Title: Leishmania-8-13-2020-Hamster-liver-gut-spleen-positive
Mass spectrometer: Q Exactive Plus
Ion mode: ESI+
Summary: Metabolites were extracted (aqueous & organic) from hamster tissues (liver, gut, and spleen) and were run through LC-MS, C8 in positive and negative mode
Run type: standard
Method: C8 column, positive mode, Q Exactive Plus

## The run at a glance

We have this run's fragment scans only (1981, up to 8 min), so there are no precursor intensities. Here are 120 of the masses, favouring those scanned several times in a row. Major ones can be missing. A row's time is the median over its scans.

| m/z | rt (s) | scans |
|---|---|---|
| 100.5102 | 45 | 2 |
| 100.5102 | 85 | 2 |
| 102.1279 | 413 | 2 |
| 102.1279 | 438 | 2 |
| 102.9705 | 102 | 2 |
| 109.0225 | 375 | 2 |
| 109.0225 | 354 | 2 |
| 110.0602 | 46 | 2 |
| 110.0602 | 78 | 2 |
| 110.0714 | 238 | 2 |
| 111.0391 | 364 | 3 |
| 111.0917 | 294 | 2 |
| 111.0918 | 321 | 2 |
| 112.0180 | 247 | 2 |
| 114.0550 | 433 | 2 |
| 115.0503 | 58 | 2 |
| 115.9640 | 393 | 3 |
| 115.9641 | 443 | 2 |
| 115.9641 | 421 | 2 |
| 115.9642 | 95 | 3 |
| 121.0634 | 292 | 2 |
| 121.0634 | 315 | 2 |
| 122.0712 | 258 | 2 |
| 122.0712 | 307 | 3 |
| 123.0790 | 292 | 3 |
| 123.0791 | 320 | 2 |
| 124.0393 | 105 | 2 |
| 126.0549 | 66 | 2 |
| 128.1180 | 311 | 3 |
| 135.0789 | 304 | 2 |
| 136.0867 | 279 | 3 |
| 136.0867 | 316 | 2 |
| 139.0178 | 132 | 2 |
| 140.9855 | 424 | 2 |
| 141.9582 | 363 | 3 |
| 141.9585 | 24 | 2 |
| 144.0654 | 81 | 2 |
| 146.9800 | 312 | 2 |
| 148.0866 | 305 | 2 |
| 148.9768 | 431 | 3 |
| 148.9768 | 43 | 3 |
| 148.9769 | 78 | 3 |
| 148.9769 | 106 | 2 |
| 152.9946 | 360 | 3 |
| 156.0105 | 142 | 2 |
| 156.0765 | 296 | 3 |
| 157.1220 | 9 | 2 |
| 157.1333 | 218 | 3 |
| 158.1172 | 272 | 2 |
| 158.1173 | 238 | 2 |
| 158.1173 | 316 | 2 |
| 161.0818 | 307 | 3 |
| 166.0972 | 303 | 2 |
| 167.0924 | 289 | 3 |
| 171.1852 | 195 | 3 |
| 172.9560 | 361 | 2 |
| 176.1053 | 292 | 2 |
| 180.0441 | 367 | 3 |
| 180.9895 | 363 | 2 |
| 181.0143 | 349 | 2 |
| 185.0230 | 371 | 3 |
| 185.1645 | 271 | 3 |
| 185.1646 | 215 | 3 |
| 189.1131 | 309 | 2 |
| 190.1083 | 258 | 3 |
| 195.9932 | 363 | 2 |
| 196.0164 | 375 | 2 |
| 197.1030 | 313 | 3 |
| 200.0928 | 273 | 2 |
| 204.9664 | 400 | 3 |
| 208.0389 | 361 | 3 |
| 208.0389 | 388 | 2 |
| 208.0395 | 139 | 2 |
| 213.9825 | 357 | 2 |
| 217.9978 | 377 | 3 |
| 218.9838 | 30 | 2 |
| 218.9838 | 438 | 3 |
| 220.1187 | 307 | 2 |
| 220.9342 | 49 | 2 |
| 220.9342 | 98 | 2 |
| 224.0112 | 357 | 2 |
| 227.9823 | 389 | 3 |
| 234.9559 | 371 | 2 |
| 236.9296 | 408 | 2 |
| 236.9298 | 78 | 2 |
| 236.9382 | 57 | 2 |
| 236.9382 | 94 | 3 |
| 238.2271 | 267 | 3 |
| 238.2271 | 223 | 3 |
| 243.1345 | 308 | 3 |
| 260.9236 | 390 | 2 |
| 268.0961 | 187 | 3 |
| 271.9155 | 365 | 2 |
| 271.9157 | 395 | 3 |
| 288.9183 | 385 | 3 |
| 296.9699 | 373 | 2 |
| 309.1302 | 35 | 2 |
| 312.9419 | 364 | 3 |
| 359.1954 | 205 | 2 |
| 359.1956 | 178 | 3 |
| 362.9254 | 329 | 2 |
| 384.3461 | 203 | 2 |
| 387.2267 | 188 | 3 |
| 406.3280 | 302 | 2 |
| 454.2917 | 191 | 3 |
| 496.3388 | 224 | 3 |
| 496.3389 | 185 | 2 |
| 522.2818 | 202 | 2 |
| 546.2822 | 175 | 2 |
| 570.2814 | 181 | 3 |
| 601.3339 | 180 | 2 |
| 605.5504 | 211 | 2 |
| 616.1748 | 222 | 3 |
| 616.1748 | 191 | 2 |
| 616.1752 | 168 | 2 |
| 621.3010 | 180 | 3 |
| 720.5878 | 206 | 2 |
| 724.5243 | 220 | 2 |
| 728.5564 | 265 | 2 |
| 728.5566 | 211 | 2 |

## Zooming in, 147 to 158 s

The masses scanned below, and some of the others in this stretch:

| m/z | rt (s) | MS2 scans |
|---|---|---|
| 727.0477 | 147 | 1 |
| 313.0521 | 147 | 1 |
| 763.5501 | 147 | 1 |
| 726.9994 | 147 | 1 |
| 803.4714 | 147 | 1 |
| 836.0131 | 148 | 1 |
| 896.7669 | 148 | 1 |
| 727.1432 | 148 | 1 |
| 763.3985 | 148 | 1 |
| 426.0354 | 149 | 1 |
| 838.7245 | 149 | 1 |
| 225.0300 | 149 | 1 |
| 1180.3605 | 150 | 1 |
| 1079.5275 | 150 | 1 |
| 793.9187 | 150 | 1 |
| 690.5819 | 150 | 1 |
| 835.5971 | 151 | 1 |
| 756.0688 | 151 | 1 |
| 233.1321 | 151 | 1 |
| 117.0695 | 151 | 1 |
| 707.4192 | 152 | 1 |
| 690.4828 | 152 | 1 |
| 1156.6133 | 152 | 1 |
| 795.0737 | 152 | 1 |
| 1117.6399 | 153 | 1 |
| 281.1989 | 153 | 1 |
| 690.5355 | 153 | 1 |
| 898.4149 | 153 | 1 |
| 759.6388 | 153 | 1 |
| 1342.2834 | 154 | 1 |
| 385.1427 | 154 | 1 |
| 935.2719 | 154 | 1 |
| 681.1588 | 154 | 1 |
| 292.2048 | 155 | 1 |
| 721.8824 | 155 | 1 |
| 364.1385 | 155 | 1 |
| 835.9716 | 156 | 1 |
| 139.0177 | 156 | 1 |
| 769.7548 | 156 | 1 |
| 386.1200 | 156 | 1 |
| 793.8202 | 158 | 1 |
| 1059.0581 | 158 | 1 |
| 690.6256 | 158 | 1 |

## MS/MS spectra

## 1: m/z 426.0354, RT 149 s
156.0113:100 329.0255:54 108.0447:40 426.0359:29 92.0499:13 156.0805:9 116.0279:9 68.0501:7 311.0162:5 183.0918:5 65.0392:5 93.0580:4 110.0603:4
Ion C15H16N5O4S3+, likely [M+H]+ of C15H15N5O4S3; structure open. (p = 0.98).
Candidates for C15H15N5O4S3 [M+H]+, with the chance of each:
  Cc1nnc(NS(=O)(=O)c2ccc(NS(=O)(=O)c3ccc(N)cc3)cc2)s1 (in silico) 22%
  not listed 78%
Peaks:
  m/z 65.0392 C5H5+
  m/z 68.0501 C4H6N+
  m/z 92.0499 C6H6N+
  m/z 108.0447 C6H6NO+
  m/z 110.0603 C6H8NO+
  m/z 116.0279 C3H6N3S+
  m/z 156.0113 C6H6NO2S+
  m/z 156.0805 C11H10N+
  m/z 311.0162 C12H11N2O4S2+
  m/z 329.0255 C10H11N5O4S2+•
  m/z 426.0359 C15H16N5O4S3+ precursor

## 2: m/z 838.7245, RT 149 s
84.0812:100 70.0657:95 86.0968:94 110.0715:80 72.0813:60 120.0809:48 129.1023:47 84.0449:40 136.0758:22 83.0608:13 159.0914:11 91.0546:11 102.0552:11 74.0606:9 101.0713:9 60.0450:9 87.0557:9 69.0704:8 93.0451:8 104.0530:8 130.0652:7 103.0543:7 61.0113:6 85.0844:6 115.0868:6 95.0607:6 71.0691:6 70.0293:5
By mass alone: 136.0758 C8H10NO+, 130.0652 C9H8N+, 129.1023 C6H13N2O+, 120.0809 C8H10N+, 115.0868 C5H11N2O+, 110.0715 C5H8N3+, 103.0543 C8H7+, 102.0552 C4H8NO2+, 101.0713 C4H9N2O+, 95.0607 C5H7N2+, 93.0451 C5H5N2+, 91.0546 C7H7+, 87.0557 C3H7N2O+, 86.0968 C5H12N+, 84.0812 C5H10N+, 84.0449 C4H6NO+, 83.0608 C4H7N2+, 74.0606 C3H8NO+, 72.0813 C4H10N+, 70.0657 C4H8N+, 70.0293 C3H4NO+, 69.0704 C5H9+, 60.0450 C2H6NO+.

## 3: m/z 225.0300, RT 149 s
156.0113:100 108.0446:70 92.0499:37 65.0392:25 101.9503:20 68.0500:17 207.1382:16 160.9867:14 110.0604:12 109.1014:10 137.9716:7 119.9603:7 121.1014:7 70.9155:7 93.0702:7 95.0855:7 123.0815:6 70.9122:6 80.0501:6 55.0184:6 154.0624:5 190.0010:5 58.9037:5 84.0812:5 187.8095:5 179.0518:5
Ion C7H10N2NaO3S+, likely [M+Na]+ of C7H10N2O3S; structure open. (p = 0.82).
Candidates for C7H10N2O3S [M+Na]+, with the chance of each:
  4-amino-N-methoxybenzenesulfonamide, CONS(=O)(=O)c1ccc(N)cc1 20%
  4-amino-N-hydroxy-N-methylbenzenesulfonamide, CN(O)S(=O)(=O)c1ccc(N)cc1 14%
  not listed 66%
Peaks:
  m/z 55.0184 C3H3O+
  m/z 65.0392 C5H5+
  m/z 68.0500 C4H6N+
  m/z 80.0501 C5H6N+
  m/z 84.0812 C5H10N+
  m/z 92.0499 C6H6N+
  m/z 93.0702 C7H9+
  m/z 108.0446 C6H6NO+
  m/z 110.0604 C6H8NO+
  m/z 156.0113 C6H6NO2S+

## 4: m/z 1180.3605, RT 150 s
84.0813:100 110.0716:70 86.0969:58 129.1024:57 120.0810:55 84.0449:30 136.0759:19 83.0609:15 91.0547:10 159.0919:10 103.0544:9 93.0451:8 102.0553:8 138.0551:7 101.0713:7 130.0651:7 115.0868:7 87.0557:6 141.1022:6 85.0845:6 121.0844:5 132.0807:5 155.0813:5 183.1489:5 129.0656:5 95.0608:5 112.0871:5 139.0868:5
By mass alone: 159.0919 C10H11N2+, 141.1022 C7H13N2O+, 138.0551 C7H8NO2+, 136.0759 C8H10NO+, 132.0807 C9H10N+, 130.0651 C9H8N+, 129.1024 C6H13N2O+, 120.0810 C8H10N+, 115.0868 C5H11N2O+, 110.0716 C5H8N3+, 103.0544 C8H7+, 102.0553 C4H8NO2+, 101.0713 C4H9N2O+, 93.0451 C5H5N2+, 91.0547 C7H7+, 87.0557 C3H7N2O+, 86.0969 C5H12N+, 84.0813 C5H10N+, 84.0449 C4H6NO+, 83.0609 C4H7N2+.

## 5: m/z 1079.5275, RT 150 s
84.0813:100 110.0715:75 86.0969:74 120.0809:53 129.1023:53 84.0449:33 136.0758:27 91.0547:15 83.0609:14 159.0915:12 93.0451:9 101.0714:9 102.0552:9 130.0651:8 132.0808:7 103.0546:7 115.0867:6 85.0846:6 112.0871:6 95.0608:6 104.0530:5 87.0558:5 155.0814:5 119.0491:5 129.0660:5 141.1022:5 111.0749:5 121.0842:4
By mass alone: 159.0915 C10H11N2+, 136.0758 C8H10NO+, 132.0808 C9H10N+, 130.0651 C9H8N+, 129.1023 C6H13N2O+, 120.0809 C8H10N+, 115.0867 C5H11N2O+, 112.0871 C5H10N3+, 110.0715 C5H8N3+, 103.0546 C8H7+, 102.0552 C4H8NO2+, 101.0714 C4H9N2O+, 95.0608 C5H7N2+, 93.0451 C5H5N2+, 91.0547 C7H7+, 87.0558 C3H7N2O+, 86.0969 C5H12N+, 84.0813 C5H10N+, 84.0449 C4H6NO+, 83.0609 C4H7N2+.

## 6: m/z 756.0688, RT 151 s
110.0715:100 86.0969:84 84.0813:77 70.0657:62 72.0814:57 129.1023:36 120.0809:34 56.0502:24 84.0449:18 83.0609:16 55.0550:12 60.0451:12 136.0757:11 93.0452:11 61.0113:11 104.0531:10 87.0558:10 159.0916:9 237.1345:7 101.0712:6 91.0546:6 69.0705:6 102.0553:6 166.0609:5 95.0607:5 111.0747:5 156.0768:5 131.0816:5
By mass alone: 166.0609 C7H8N3O2+, 159.0916 C10H11N2+, 156.0768 C6H10N3O2+, 136.0757 C8H10NO+, 129.1023 C6H13N2O+, 120.0809 C8H10N+, 110.0715 C5H8N3+, 102.0553 C4H8NO2+, 101.0712 C4H9N2O+, 95.0607 C5H7N2+, 93.0452 C5H5N2+, 91.0546 C7H7+, 87.0558 C3H7N2O+, 86.0969 C5H12N+, 84.0813 C5H10N+, 84.0449 C4H6NO+, 83.0609 C4H7N2+, 72.0814 C4H10N+, 70.0657 C4H8N+, 69.0705 C5H9+, 60.0451 C2H6NO+, 56.0502 C3H6N+, 55.0550 C4H7+.

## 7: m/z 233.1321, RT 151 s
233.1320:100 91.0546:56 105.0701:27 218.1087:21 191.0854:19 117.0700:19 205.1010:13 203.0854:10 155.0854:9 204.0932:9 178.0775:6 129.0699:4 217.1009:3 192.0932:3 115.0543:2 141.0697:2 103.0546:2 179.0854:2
Composition C18H17+; not identified further. (p = 1.00).
Peaks:
  m/z 91.0546 C7H7+
  m/z 105.0701 C8H9+
  m/z 115.0543 C9H7+
  m/z 117.0700 C9H9+
  m/z 129.0699 C10H9+
  m/z 141.0697 C11H9+
  m/z 155.0854 C12H11+
  m/z 178.0775 C14H10+•
  m/z 191.0854 C15H11+
  m/z 203.0854 C16H11+
  m/z 204.0932 C16H12+•
  m/z 205.1010 C16H13+
  m/z 217.1009 C17H13+
  m/z 218.1087 C17H14+•
  m/z 233.1320 C18H17+ precursor

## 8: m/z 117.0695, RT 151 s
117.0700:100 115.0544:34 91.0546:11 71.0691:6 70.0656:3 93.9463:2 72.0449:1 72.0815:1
Composition C9H9+; not identified further. Possibly formed in the source.

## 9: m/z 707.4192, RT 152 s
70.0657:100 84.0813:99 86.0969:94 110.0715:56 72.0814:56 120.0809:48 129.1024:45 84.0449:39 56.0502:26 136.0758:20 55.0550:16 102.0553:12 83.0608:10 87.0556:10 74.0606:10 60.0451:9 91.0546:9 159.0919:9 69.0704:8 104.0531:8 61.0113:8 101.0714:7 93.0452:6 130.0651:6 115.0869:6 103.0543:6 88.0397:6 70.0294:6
By mass alone: 159.0919 C10H11N2+, 136.0758 C8H10NO+, 130.0651 C9H8N+, 129.1024 C6H13N2O+, 120.0809 C8H10N+, 115.0869 C5H11N2O+, 110.0715 C5H8N3+, 103.0543 C8H7+, 102.0553 C4H8NO2+, 101.0714 C4H9N2O+, 93.0452 C5H5N2+, 91.0546 C7H7+, 88.0397 C3H6NO2+, 87.0556 C3H7N2O+, 86.0969 C5H12N+, 84.0813 C5H10N+, 84.0449 C4H6NO+, 83.0608 C4H7N2+, 74.0606 C3H8NO+, 72.0814 C4H10N+, 70.0657 C4H8N+, 70.0294 C3H4NO+, 69.0704 C5H9+, 60.0451 C2H6NO+, 56.0502 C3H6N+, 55.0550 C4H7+.

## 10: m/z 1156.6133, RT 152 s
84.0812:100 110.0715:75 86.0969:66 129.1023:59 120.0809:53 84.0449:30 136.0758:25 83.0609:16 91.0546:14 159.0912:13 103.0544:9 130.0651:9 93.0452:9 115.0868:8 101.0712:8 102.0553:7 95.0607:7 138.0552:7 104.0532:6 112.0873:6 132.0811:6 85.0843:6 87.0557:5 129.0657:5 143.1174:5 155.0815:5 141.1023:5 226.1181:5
By mass alone: 138.0552 C7H8NO2+, 136.0758 C8H10NO+, 132.0811 C9H10N+, 130.0651 C9H8N+, 129.1023 C6H13N2O+, 129.0657 C5H9N2O2+, 120.0809 C8H10N+, 115.0868 C5H11N2O+, 112.0873 C5H10N3+, 110.0715 C5H8N3+, 103.0544 C8H7+, 102.0553 C4H8NO2+, 101.0712 C4H9N2O+, 95.0607 C5H7N2+, 93.0452 C5H5N2+, 91.0546 C7H7+, 87.0557 C3H7N2O+, 86.0969 C5H12N+, 84.0812 C5H10N+, 84.0449 C4H6NO+, 83.0609 C4H7N2+.

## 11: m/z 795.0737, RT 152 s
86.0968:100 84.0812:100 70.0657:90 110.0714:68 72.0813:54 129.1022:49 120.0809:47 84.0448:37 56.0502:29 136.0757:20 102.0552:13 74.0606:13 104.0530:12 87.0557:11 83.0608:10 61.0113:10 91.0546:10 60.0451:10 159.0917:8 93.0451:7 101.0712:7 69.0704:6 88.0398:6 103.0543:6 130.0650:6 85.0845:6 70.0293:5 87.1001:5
By mass alone: 159.0917 C10H11N2+, 136.0757 C8H10NO+, 130.0650 C9H8N+, 129.1022 C6H13N2O+, 120.0809 C8H10N+, 110.0714 C5H8N3+, 103.0543 C8H7+, 102.0552 C4H8NO2+, 101.0712 C4H9N2O+, 93.0451 C5H5N2+, 91.0546 C7H7+, 88.0398 C3H6NO2+, 87.0557 C3H7N2O+, 86.0968 C5H12N+, 84.0812 C5H10N+, 84.0448 C4H6NO+, 83.0608 C4H7N2+, 74.0606 C3H8NO+, 72.0813 C4H10N+, 70.0657 C4H8N+, 70.0293 C3H4NO+, 69.0704 C5H9+, 60.0451 C2H6NO+, 56.0502 C3H6N+.

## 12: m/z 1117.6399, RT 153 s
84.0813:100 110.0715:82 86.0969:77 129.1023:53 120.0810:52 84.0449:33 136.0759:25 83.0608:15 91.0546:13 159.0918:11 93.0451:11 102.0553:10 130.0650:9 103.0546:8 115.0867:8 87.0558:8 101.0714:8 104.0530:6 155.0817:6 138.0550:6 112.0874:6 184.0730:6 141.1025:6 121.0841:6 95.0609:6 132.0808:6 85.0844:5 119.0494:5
By mass alone: 159.0918 C10H11N2+, 155.0817 C7H11N2O2+, 141.1025 C7H13N2O+, 138.0550 C7H8NO2+, 136.0759 C8H10NO+, 132.0808 C9H10N+, 130.0650 C9H8N+, 129.1023 C6H13N2O+, 120.0810 C8H10N+, 115.0867 C5H11N2O+, 112.0874 C5H10N3+, 110.0715 C5H8N3+, 103.0546 C8H7+, 102.0553 C4H8NO2+, 101.0714 C4H9N2O+, 95.0609 C5H7N2+, 93.0451 C5H5N2+, 91.0546 C7H7+, 87.0558 C3H7N2O+, 86.0969 C5H12N+, 84.0813 C5H10N+, 84.0449 C4H6NO+, 83.0608 C4H7N2+.

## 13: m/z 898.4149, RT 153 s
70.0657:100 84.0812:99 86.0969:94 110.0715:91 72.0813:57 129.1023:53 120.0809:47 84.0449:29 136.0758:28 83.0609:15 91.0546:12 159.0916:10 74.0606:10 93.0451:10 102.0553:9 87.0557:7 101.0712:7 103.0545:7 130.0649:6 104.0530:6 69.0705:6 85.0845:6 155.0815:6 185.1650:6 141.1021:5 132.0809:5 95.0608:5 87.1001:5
By mass alone: 159.0916 C10H11N2+, 136.0758 C8H10NO+, 132.0809 C9H10N+, 130.0649 C9H8N+, 129.1023 C6H13N2O+, 120.0809 C8H10N+, 110.0715 C5H8N3+, 103.0545 C8H7+, 102.0553 C4H8NO2+, 101.0712 C4H9N2O+, 95.0608 C5H7N2+, 93.0451 C5H5N2+, 91.0546 C7H7+, 87.0557 C3H7N2O+, 86.0969 C5H12N+, 84.0812 C5H10N+, 84.0449 C4H6NO+, 83.0609 C4H7N2+, 74.0606 C3H8NO+, 72.0813 C4H10N+, 70.0657 C4H8N+, 69.0705 C5H9+.

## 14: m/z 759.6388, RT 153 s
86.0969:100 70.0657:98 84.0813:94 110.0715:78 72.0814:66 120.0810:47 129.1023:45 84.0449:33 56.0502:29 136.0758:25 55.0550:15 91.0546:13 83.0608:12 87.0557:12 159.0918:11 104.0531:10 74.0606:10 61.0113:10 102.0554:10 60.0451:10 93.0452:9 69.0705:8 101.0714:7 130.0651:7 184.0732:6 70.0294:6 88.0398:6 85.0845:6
By mass alone: 159.0918 C10H11N2+, 136.0758 C8H10NO+, 130.0651 C9H8N+, 129.1023 C6H13N2O+, 120.0810 C8H10N+, 110.0715 C5H8N3+, 102.0554 C4H8NO2+, 101.0714 C4H9N2O+, 93.0452 C5H5N2+, 91.0546 C7H7+, 88.0398 C3H6NO2+, 87.0557 C3H7N2O+, 86.0969 C5H12N+, 84.0813 C5H10N+, 84.0449 C4H6NO+, 83.0608 C4H7N2+, 74.0606 C3H8NO+, 72.0814 C4H10N+, 70.0657 C4H8N+, 70.0294 C3H4NO+, 69.0705 C5H9+, 60.0451 C2H6NO+, 56.0502 C3H6N+.

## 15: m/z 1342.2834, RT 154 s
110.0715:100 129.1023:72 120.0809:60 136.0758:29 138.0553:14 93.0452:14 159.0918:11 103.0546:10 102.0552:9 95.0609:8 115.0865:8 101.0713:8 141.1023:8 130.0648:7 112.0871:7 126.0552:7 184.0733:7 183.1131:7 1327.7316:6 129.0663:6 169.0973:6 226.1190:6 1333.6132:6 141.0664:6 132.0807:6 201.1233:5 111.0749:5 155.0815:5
By mass alone: 169.0973 C8H13N2O2+, 159.0918 C10H11N2+, 141.1023 C7H13N2O+, 141.0664 C6H9N2O2+, 138.0553 C7H8NO2+, 136.0758 C8H10NO+, 132.0807 C9H10N+, 130.0648 C9H8N+, 129.1023 C6H13N2O+, 129.0663 C5H9N2O2+, 126.0552 C6H8NO2+, 120.0809 C8H10N+, 115.0865 C5H11N2O+, 112.0871 C5H10N3+, 110.0715 C5H8N3+, 103.0546 C8H7+, 102.0552 C4H8NO2+, 101.0713 C4H9N2O+, 95.0609 C5H7N2+, 93.0452 C5H5N2+.

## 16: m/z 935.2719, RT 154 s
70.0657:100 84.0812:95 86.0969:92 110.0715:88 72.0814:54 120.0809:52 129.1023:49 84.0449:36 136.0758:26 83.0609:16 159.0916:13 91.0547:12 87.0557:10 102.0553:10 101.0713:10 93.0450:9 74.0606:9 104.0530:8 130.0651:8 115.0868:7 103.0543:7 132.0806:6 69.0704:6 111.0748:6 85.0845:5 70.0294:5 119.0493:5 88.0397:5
By mass alone: 159.0916 C10H11N2+, 136.0758 C8H10NO+, 132.0806 C9H10N+, 130.0651 C9H8N+, 129.1023 C6H13N2O+, 120.0809 C8H10N+, 115.0868 C5H11N2O+, 110.0715 C5H8N3+, 103.0543 C8H7+, 102.0553 C4H8NO2+, 101.0713 C4H9N2O+, 93.0450 C5H5N2+, 91.0547 C7H7+, 87.0557 C3H7N2O+, 86.0969 C5H12N+, 84.0812 C5H10N+, 84.0449 C4H6NO+, 83.0609 C4H7N2+, 74.0606 C3H8NO+, 72.0814 C4H10N+, 70.0657 C4H8N+, 69.0704 C5H9+.

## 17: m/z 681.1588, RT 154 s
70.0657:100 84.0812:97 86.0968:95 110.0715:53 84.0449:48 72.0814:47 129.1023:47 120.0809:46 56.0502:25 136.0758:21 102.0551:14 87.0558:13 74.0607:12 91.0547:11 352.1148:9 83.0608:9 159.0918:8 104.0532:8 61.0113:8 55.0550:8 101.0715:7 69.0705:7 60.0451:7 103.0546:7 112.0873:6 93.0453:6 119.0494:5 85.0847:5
By mass alone: 159.0918 C10H11N2+, 136.0758 C8H10NO+, 129.1023 C6H13N2O+, 120.0809 C8H10N+, 112.0873 C5H10N3+, 110.0715 C5H8N3+, 103.0546 C8H7+, 102.0551 C4H8NO2+, 101.0715 C4H9N2O+, 93.0453 C5H5N2+, 91.0547 C7H7+, 87.0558 C3H7N2O+, 86.0968 C5H12N+, 84.0812 C5H10N+, 84.0449 C4H6NO+, 83.0608 C4H7N2+, 74.0607 C3H8NO+, 72.0814 C4H10N+, 70.0657 C4H8N+, 69.0705 C5H9+, 60.0451 C2H6NO+, 56.0502 C3H6N+, 55.0550 C4H7+.

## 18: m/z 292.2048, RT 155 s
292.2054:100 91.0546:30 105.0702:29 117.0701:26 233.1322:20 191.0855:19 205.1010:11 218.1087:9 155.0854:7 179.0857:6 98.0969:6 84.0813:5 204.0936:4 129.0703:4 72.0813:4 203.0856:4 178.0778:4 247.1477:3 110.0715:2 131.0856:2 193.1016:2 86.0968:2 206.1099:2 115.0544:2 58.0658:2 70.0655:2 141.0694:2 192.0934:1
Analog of Maprotiline (CNCCCC12CCC(c3ccccc31)c1ccccc12); mass difference +14.0157, +CH2. (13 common, 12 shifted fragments) Likely C21H25N, observed as [M+H]+. Reads as one more CH2 (methylated form or homolog). The link is tentative.
Peaks:
  m/z 58.0658 C3H8N+
  m/z 70.0655 C4H8N+
  m/z 72.0813 C4H10N+
  m/z 84.0813 C5H10N+
  m/z 86.0968 C5H12N+
  m/z 91.0546 C7H7+
  m/z 98.0969 C6H12N+
  m/z 105.0702 C8H9+
  m/z 115.0544 C9H7+
  m/z 117.0701 C9H9+
  m/z 129.0703 C10H9+
  m/z 131.0856 C10H11+
  m/z 141.0694 C11H9+
  m/z 155.0854 C12H11+
  m/z 178.0778 C14H10+•
  m/z 179.0857 C14H11+
  m/z 191.0855 C15H11+
  m/z 193.1016 C15H13+
  m/z 204.0936 C16H12+•
  m/z 205.1010 C16H13+
  m/z 218.1087 C17H14+•
  m/z 233.1322 C18H17+
  m/z 292.2054 C21H26N+ precursor

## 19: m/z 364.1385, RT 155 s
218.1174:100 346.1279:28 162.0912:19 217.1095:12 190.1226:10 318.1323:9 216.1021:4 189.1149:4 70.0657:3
Ion C18H22NO7+, likely [M+H]+ of C18H21NO7; structure open. (p = 0.72).
Peaks:
  m/z 162.0912 C10H12NO+
  m/z 190.1226 C12H16NO+
  m/z 216.1021 C13H14NO2+
  m/z 217.1095 C13H15NO2+•
  m/z 218.1174 C13H16NO2+

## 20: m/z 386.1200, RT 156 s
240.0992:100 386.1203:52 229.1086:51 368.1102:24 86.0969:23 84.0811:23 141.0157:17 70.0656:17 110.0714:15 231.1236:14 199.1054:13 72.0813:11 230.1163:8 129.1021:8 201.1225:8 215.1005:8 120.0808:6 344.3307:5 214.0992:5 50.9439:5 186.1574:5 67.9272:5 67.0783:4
Appears at about the same time as scan 19, and together they fit one molecule, C18H21NO7, as [M+H]+ there and [M+Na]+ here. That would make the ion C18H21NNaO7+.
Peaks:
  m/z 70.0656 C4H8N+
  m/z 72.0813 C4H10N+
  m/z 84.0811 C5H10N+
  m/z 86.0969 C5H12N+
  m/z 120.0808 C8H10N+
  m/z 141.0157 C4H6NaO4+
  m/z 229.1086 C11H17O5+
  m/z 230.1163 C12H17NNaO2+
  m/z 240.0992 C13H15NNaO2+
  m/z 368.1102 C18H19NNaO6+
  m/z 386.1203 C18H21NNaO7+ precursor

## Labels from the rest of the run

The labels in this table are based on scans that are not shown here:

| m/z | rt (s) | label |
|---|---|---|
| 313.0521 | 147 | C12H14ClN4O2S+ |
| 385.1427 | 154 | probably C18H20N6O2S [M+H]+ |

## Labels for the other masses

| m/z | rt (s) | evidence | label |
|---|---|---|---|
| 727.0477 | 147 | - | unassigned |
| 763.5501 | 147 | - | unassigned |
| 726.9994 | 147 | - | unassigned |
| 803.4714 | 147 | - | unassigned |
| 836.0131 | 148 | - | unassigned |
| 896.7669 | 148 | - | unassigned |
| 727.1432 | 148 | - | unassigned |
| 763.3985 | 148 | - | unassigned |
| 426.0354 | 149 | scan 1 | probably C15H15N5O4S3 [M+H]+ |
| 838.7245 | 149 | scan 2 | unassigned |
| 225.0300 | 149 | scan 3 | probably C7H10N2O3S [M+Na]+ |
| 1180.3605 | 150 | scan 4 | unassigned |
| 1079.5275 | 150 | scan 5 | unassigned |
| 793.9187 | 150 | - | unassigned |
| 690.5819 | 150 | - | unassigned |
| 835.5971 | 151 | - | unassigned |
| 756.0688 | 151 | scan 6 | unassigned |
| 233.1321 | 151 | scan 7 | C18H17+ |
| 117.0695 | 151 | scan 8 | probably C9H9+ |
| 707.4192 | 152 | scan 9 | unassigned |
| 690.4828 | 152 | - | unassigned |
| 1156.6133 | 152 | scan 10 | unassigned |
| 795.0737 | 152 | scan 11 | unassigned |
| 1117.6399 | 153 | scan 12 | unassigned |
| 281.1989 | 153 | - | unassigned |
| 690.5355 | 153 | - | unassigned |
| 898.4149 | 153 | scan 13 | unassigned |
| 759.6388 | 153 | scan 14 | unassigned |
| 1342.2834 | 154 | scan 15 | unassigned |
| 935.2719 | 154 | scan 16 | unassigned |
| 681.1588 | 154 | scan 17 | unassigned |
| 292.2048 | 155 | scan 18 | probably C21H25N [M+H]+ |
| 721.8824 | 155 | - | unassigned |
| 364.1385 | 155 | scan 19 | probably C18H21NO7 [M+H]+ |
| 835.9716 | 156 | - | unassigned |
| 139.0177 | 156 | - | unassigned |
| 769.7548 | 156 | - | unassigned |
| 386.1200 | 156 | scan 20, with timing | probably [M+Na]+ of the molecule that gives 364.1385 (C18H21NO7) |
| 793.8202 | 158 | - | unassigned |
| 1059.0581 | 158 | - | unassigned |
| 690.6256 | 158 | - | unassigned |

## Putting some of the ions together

- At 155 s, 2 masses probably come from one molecule, C18H21NO7: 364.1385 [M+H]+ and 386.1200 [M+Na]+.